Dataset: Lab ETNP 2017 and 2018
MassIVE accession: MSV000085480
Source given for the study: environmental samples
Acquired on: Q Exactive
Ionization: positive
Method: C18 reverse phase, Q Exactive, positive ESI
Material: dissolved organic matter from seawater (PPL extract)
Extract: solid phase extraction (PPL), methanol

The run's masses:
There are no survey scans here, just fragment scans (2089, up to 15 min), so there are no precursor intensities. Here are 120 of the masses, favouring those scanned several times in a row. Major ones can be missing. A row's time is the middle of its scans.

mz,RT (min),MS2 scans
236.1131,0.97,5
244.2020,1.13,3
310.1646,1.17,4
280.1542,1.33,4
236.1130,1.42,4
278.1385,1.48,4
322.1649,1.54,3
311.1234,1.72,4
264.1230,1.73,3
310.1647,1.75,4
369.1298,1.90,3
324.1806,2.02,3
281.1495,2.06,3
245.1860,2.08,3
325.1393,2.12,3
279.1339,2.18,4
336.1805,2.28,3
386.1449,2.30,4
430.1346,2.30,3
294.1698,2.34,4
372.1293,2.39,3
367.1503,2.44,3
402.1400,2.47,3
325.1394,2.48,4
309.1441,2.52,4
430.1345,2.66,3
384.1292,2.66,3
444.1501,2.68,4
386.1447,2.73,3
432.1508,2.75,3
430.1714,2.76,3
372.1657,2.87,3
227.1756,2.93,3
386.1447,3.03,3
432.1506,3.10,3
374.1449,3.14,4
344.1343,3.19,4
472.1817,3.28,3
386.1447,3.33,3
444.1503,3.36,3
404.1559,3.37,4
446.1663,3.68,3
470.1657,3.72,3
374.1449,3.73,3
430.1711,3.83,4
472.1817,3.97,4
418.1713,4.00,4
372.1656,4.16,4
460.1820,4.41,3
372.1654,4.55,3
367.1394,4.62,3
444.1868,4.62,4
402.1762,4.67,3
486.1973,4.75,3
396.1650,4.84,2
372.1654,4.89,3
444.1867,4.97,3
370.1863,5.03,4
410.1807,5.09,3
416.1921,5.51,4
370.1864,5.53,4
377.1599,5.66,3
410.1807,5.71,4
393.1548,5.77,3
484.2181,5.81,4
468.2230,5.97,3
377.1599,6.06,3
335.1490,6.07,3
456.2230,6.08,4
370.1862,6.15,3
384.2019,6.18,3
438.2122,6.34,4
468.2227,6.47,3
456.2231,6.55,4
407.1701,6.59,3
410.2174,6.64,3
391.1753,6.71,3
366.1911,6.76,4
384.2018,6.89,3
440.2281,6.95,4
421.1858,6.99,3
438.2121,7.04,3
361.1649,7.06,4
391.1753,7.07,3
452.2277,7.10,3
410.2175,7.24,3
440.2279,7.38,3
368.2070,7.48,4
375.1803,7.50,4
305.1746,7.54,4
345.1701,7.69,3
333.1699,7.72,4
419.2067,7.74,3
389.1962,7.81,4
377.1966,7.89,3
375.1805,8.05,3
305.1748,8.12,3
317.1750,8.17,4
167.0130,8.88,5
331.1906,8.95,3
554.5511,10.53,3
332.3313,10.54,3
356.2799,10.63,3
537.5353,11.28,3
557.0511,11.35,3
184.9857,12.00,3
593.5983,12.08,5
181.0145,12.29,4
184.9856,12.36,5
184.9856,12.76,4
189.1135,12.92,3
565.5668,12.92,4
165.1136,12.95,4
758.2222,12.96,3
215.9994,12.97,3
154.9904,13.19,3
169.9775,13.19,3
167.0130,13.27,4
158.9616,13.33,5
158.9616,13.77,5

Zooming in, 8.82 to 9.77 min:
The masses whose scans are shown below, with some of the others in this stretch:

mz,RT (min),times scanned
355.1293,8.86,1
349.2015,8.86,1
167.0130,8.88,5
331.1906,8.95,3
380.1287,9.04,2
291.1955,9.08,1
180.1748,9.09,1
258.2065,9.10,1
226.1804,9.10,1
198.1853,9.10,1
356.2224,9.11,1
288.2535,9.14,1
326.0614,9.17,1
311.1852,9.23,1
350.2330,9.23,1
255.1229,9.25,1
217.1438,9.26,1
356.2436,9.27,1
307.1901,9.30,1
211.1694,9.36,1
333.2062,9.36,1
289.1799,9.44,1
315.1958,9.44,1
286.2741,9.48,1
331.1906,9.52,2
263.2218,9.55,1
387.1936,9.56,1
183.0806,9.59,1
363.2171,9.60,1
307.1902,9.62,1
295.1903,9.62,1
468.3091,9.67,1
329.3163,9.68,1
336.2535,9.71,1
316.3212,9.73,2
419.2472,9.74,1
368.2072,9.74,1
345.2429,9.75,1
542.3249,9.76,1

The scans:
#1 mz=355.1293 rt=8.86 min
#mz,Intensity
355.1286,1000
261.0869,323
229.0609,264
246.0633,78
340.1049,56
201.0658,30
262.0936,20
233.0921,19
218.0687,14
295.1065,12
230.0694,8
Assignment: Ion C19H19N2O5+, likely [M+H]+ of C19H18N2O5; structure open.
Peaks: 201.0658 = C11H9N2O2+; 229.0609 = C12H9N2O3+; 233.0921 = C12H13N2O3+; 246.0633 = C12H10N2O4+•; 261.0869 = C13H13N2O4+ loss of C6H6O; 340.1049 = C18H16N2O5+•; 355.1286 = C19H19N2O5+ (precursor)

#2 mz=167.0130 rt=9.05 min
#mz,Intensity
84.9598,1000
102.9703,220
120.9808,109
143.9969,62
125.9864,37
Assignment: Likely inorganic or metal-containing ion.

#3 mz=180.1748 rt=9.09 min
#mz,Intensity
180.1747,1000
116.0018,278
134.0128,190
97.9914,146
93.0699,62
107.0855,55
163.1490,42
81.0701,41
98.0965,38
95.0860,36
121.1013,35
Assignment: Composition C12H22N+; not identified further. This scan alone may not settle the call.

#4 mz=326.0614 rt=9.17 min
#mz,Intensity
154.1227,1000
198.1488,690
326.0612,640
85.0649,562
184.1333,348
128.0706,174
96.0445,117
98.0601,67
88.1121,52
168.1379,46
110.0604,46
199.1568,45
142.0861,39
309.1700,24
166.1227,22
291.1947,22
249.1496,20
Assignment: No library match. No formula scored well. By mass alone: 128.0706 C6H10NO2+, 98.0601 C5H8NO+, 96.0445 C5H6NO+, 88.1121 C5H14N+, 85.0649 C5H9O+.

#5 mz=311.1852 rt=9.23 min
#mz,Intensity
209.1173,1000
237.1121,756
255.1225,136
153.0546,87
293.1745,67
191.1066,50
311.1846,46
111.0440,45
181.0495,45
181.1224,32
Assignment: Ion C17H27O5+, likely [M+H]+ of C17H26O5; structure open.
Peaks: 111.0440 = C6H7O2+; 153.0546 = C8H9O3+; 181.0495 = C9H9O4+; 191.1066 = C12H15O2+; 209.1173 = C12H17O3+; 237.1121 = C13H17O4+ loss of C4H10O; 255.1225 = C13H19O5+ loss of C4H8; 293.1745 = C17H25O4+ loss of H2O; 311.1846 = C17H27O5+ (precursor)

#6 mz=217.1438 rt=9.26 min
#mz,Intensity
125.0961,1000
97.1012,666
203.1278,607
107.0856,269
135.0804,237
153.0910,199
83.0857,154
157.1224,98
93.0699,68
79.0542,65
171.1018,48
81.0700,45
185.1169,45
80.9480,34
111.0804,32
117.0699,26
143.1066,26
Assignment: Likely Dimethyl azelate, COC(=O)CCCCCCCC(=O)OC (C11H20O4, [M+H]+). Class: Fatty Acyls.
Candidates for C11H20O4 [M+H]+, with the chance of each: Dimethyl azelate, COC(=O)CCCCCCCC(=O)OC (0.71); 10-Methoxy-10-oxodecanoic acid, COC(=O)CCCCCCCCC(=O)O (0.04); other (0.25)
Peaks: 79.0542 = C6H7+; 81.0700 = C6H9+; 83.0857 = C6H11+; 93.0699 = C7H9+; 97.1012 = C7H13+; 107.0856 = C8H11+; 125.0961 = C8H13O+ loss of C3H8O3; 135.0804 = C9H11O+; 153.0910 = C9H13O2+; 157.1224 = C9H17O2+ from *CCCCCCCC(=O)OC; 171.1018 = C9H15O3+ loss of C2H6O; 185.1169 = C10H17O3+ loss of CH4O; 203.1278 = C10H19O4+ loss of CH2

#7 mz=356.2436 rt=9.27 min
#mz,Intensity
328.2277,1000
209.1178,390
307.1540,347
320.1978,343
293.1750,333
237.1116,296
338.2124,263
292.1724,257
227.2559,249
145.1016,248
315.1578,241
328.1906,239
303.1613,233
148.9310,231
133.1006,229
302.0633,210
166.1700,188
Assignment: Best ion formula, uncertain: C19H34NO5+. Another ion of the same compound would help confirm this.

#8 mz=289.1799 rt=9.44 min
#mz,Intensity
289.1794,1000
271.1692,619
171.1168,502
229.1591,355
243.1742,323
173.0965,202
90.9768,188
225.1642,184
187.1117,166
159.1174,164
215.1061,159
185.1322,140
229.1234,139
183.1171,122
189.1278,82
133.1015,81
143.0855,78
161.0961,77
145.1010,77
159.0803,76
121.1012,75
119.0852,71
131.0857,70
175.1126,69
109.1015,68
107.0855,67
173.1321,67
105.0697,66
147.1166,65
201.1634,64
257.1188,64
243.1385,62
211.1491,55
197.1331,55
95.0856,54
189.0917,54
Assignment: Level 3: related to the [M+H-2H2O]+ ion of a known compound, C=C1C(=O)OC2C1CCC(C)C(CCC(=O)O)C2(C)O, with +C3H6 (+42.0470 Da). 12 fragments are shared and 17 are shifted. Ion formula C18H25O3+. The formula is firmer than the structure.
Peaks: 105.0697 = C8H9+; 109.1015 = C8H13+; 119.0852 = C9H11+; 121.1012 = C9H13+; 131.0857 = C10H11+; 133.1015 = C10H13+; 143.0855 = C11H11+; 145.1010 = C11H13+; 147.1166 = C11H15+; 159.0803 = C11H11O+; 159.1174 = C12H15+; 171.1168 = C13H15+; 173.0965 = C12H13O+; 173.1321 = C13H17+; 175.1126 = C12H15O+; 183.1171 = C14H15+; 185.1322 = C14H17+; 187.1117 = C13H15O+; 189.0917 = C12H13O2+; 189.1278 = C13H17O+; 197.1331 = C15H17+ loss of C3H8O3; 201.1634 = C15H21+ loss of C3H4O3; 211.1491 = C16H19+ loss of C2H6O3; 215.1061 = C14H15O2+ loss of C4H10O; 225.1642 = C17H21+ loss of CH2O2 + H2O; 229.1234 = C15H17O2+ loss of C3H8O; 229.1591 = C16H21O+ loss of C2H4O2; 243.1742 = C17H23O+ loss of CH2O2; 271.1692 = C18H23O2+ loss of H2O; 289.1794 = C18H25O3+ (precursor)

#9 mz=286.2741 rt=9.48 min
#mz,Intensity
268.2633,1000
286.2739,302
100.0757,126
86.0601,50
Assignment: Ion C17H36NO2+, likely [M+H]+ of C17H35NO2; structure open.
Peaks: 86.0601 = C4H8NO+; 100.0757 = C5H10NO+; 268.2633 = C17H34NO+ loss of H2O; 286.2739 = C17H36NO2+ (precursor)

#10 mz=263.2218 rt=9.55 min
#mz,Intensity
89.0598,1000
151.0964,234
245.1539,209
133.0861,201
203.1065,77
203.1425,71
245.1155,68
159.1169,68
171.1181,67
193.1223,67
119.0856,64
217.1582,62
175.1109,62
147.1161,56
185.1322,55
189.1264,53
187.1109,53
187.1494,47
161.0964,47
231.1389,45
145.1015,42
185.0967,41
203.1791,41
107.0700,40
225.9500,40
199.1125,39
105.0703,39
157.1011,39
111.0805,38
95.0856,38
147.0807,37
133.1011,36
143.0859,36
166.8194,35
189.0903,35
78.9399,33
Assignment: [M+H]+ of C14H30O4; a weak lead is 2-[2-(2-octoxyethoxy)ethoxy]ethanol, CCCCCCCCOCCOCCOCCO or something close to it. Class: Organooxygen compounds.
Candidates for C14H30O4 [M+H]+, with the chance of each: 2-[2-(2-octoxyethoxy)ethoxy]ethanol, CCCCCCCCOCCOCCOCCO (0.19); other (0.81)
Peaks: 119.0856 = C9H11+; 147.1161 = C11H15+; 151.0964 = C6H15O4+

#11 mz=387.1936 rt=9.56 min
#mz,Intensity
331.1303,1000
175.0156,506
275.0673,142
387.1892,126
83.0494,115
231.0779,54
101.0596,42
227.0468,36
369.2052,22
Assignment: Best ion formula, uncertain: C21H27N2O5+.
Peaks: 83.0494 = C5H7O+; 101.0596 = C5H9O2+; 275.0673 = C13H11N2O5+; 331.1303 = C17H19N2O5+ loss of C4H8; 387.1892 = C21H27N2O5+ (precursor)

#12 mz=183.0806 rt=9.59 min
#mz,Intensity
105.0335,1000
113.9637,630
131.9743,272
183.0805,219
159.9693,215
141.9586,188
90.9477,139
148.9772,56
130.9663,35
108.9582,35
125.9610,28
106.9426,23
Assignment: Likely Benzophenone, O=C(c1ccccc1)c1ccccc1 (C13H10O, [M+H]+). Much of the strong signal is not assigned to this ion.

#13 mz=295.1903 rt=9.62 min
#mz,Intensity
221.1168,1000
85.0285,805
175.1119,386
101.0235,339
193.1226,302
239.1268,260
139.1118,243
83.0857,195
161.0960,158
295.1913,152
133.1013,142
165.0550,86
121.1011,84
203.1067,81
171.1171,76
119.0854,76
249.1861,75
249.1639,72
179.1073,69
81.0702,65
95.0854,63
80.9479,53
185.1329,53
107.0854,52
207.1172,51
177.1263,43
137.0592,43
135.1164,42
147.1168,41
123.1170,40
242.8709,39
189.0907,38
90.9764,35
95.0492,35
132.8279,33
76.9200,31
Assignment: Ion C17H27O4+, likely [M+H]+ of C17H26O4; structure open.
Peaks: 81.0702 = C6H9+; 83.0857 = C6H11+; 85.0285 = C4H5O2+; 95.0854 = C7H11+; 101.0235 = C4H5O3+; 107.0854 = C8H11+; 119.0854 = C9H11+; 121.1011 = C9H13+; 123.1170 = C9H15+; 133.1013 = C10H13+; 135.1164 = C10H15+; 137.0592 = C8H9O2+; 139.1118 = C9H15O+; 147.1168 = C11H15+; 161.0960 = C11H13O+; 165.0550 = C9H9O3+; 175.1119 = C12H15O+; 179.1073 = C11H15O2+; 185.1329 = C14H17+; 193.1226 = C12H17O2+; 207.1172 = C16H15+; 221.1168 = C13H17O3+ loss of C4H10O; 239.1268 = C13H19O4+ loss of C4H8; 249.1861 = C16H25O2+ loss of CH2O2; 295.1913 = C17H27O4+ (precursor)

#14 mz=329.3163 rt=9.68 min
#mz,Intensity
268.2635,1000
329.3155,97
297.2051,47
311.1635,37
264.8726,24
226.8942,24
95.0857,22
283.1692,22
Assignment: [M+H]+ of C19H40N2O2; a weak lead is N,N-dimethyl-3-(tetradecanoylamino)propan-1-amine oxide, CCCCCCCCCCCCCC(=O)NCCC[N+](C)(C)[O-] or something close to it.
Peaks: 268.2635 = C17H34NO+ loss of C2H7NO; 329.3155 = C19H41N2O2+ (precursor)

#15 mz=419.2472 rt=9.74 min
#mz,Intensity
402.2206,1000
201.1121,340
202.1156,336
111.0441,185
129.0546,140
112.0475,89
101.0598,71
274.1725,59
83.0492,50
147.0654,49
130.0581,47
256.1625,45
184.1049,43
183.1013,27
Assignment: Reads as magnesium adduct ion (MgC17H37N3O7+).

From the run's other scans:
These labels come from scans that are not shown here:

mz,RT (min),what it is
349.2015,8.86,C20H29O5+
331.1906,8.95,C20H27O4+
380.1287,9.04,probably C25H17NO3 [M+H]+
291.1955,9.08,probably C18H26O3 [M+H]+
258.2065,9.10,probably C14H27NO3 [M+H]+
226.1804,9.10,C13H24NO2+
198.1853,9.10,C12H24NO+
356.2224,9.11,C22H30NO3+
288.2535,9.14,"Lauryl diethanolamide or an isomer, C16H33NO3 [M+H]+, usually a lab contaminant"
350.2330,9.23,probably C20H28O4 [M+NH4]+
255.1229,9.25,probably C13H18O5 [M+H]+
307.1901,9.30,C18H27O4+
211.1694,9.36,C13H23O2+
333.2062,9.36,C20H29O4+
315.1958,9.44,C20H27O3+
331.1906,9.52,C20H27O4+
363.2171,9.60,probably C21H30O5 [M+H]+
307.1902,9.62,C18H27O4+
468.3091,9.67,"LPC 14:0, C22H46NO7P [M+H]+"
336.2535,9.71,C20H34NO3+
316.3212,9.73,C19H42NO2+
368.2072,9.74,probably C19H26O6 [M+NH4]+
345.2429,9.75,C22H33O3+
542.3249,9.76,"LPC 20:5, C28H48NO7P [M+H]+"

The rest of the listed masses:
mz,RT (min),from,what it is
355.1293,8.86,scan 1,probably C19H18N2O5 [M+H]+
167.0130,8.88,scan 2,probably an inorganic or metal-containing ion
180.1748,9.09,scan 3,probably C12H22N+
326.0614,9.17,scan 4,unassigned
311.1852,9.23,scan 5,probably C17H26O5 [M+H]+
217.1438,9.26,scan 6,"likely Dimethyl azelate, C11H20O4 [M+H]+"
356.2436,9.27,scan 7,tentatively C19H34NO5+
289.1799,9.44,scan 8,C18H25O3+
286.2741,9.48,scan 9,probably C17H35NO2 [M+H]+
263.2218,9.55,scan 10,"tentatively 2-[2-(2-octoxyethoxy)ethoxy]ethanol or an isomer, C14H30O4 [M+H]+, usually a lab contaminant"
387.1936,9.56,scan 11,tentatively C21H27N2O5+
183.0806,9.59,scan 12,"likely Benzophenone, C13H10O [M+H]+ (the spectrum may be mixed), usually a lab contaminant"
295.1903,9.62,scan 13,probably C17H26O4 [M+H]+
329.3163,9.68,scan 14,"tentatively N,N-dimethyl-3-(tetradecanoylamino)propan-1-amine oxide or an isomer, C19H40N2O2 [M+H]+, usually a lab contaminant"
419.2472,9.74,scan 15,probably a magnesium adduct ion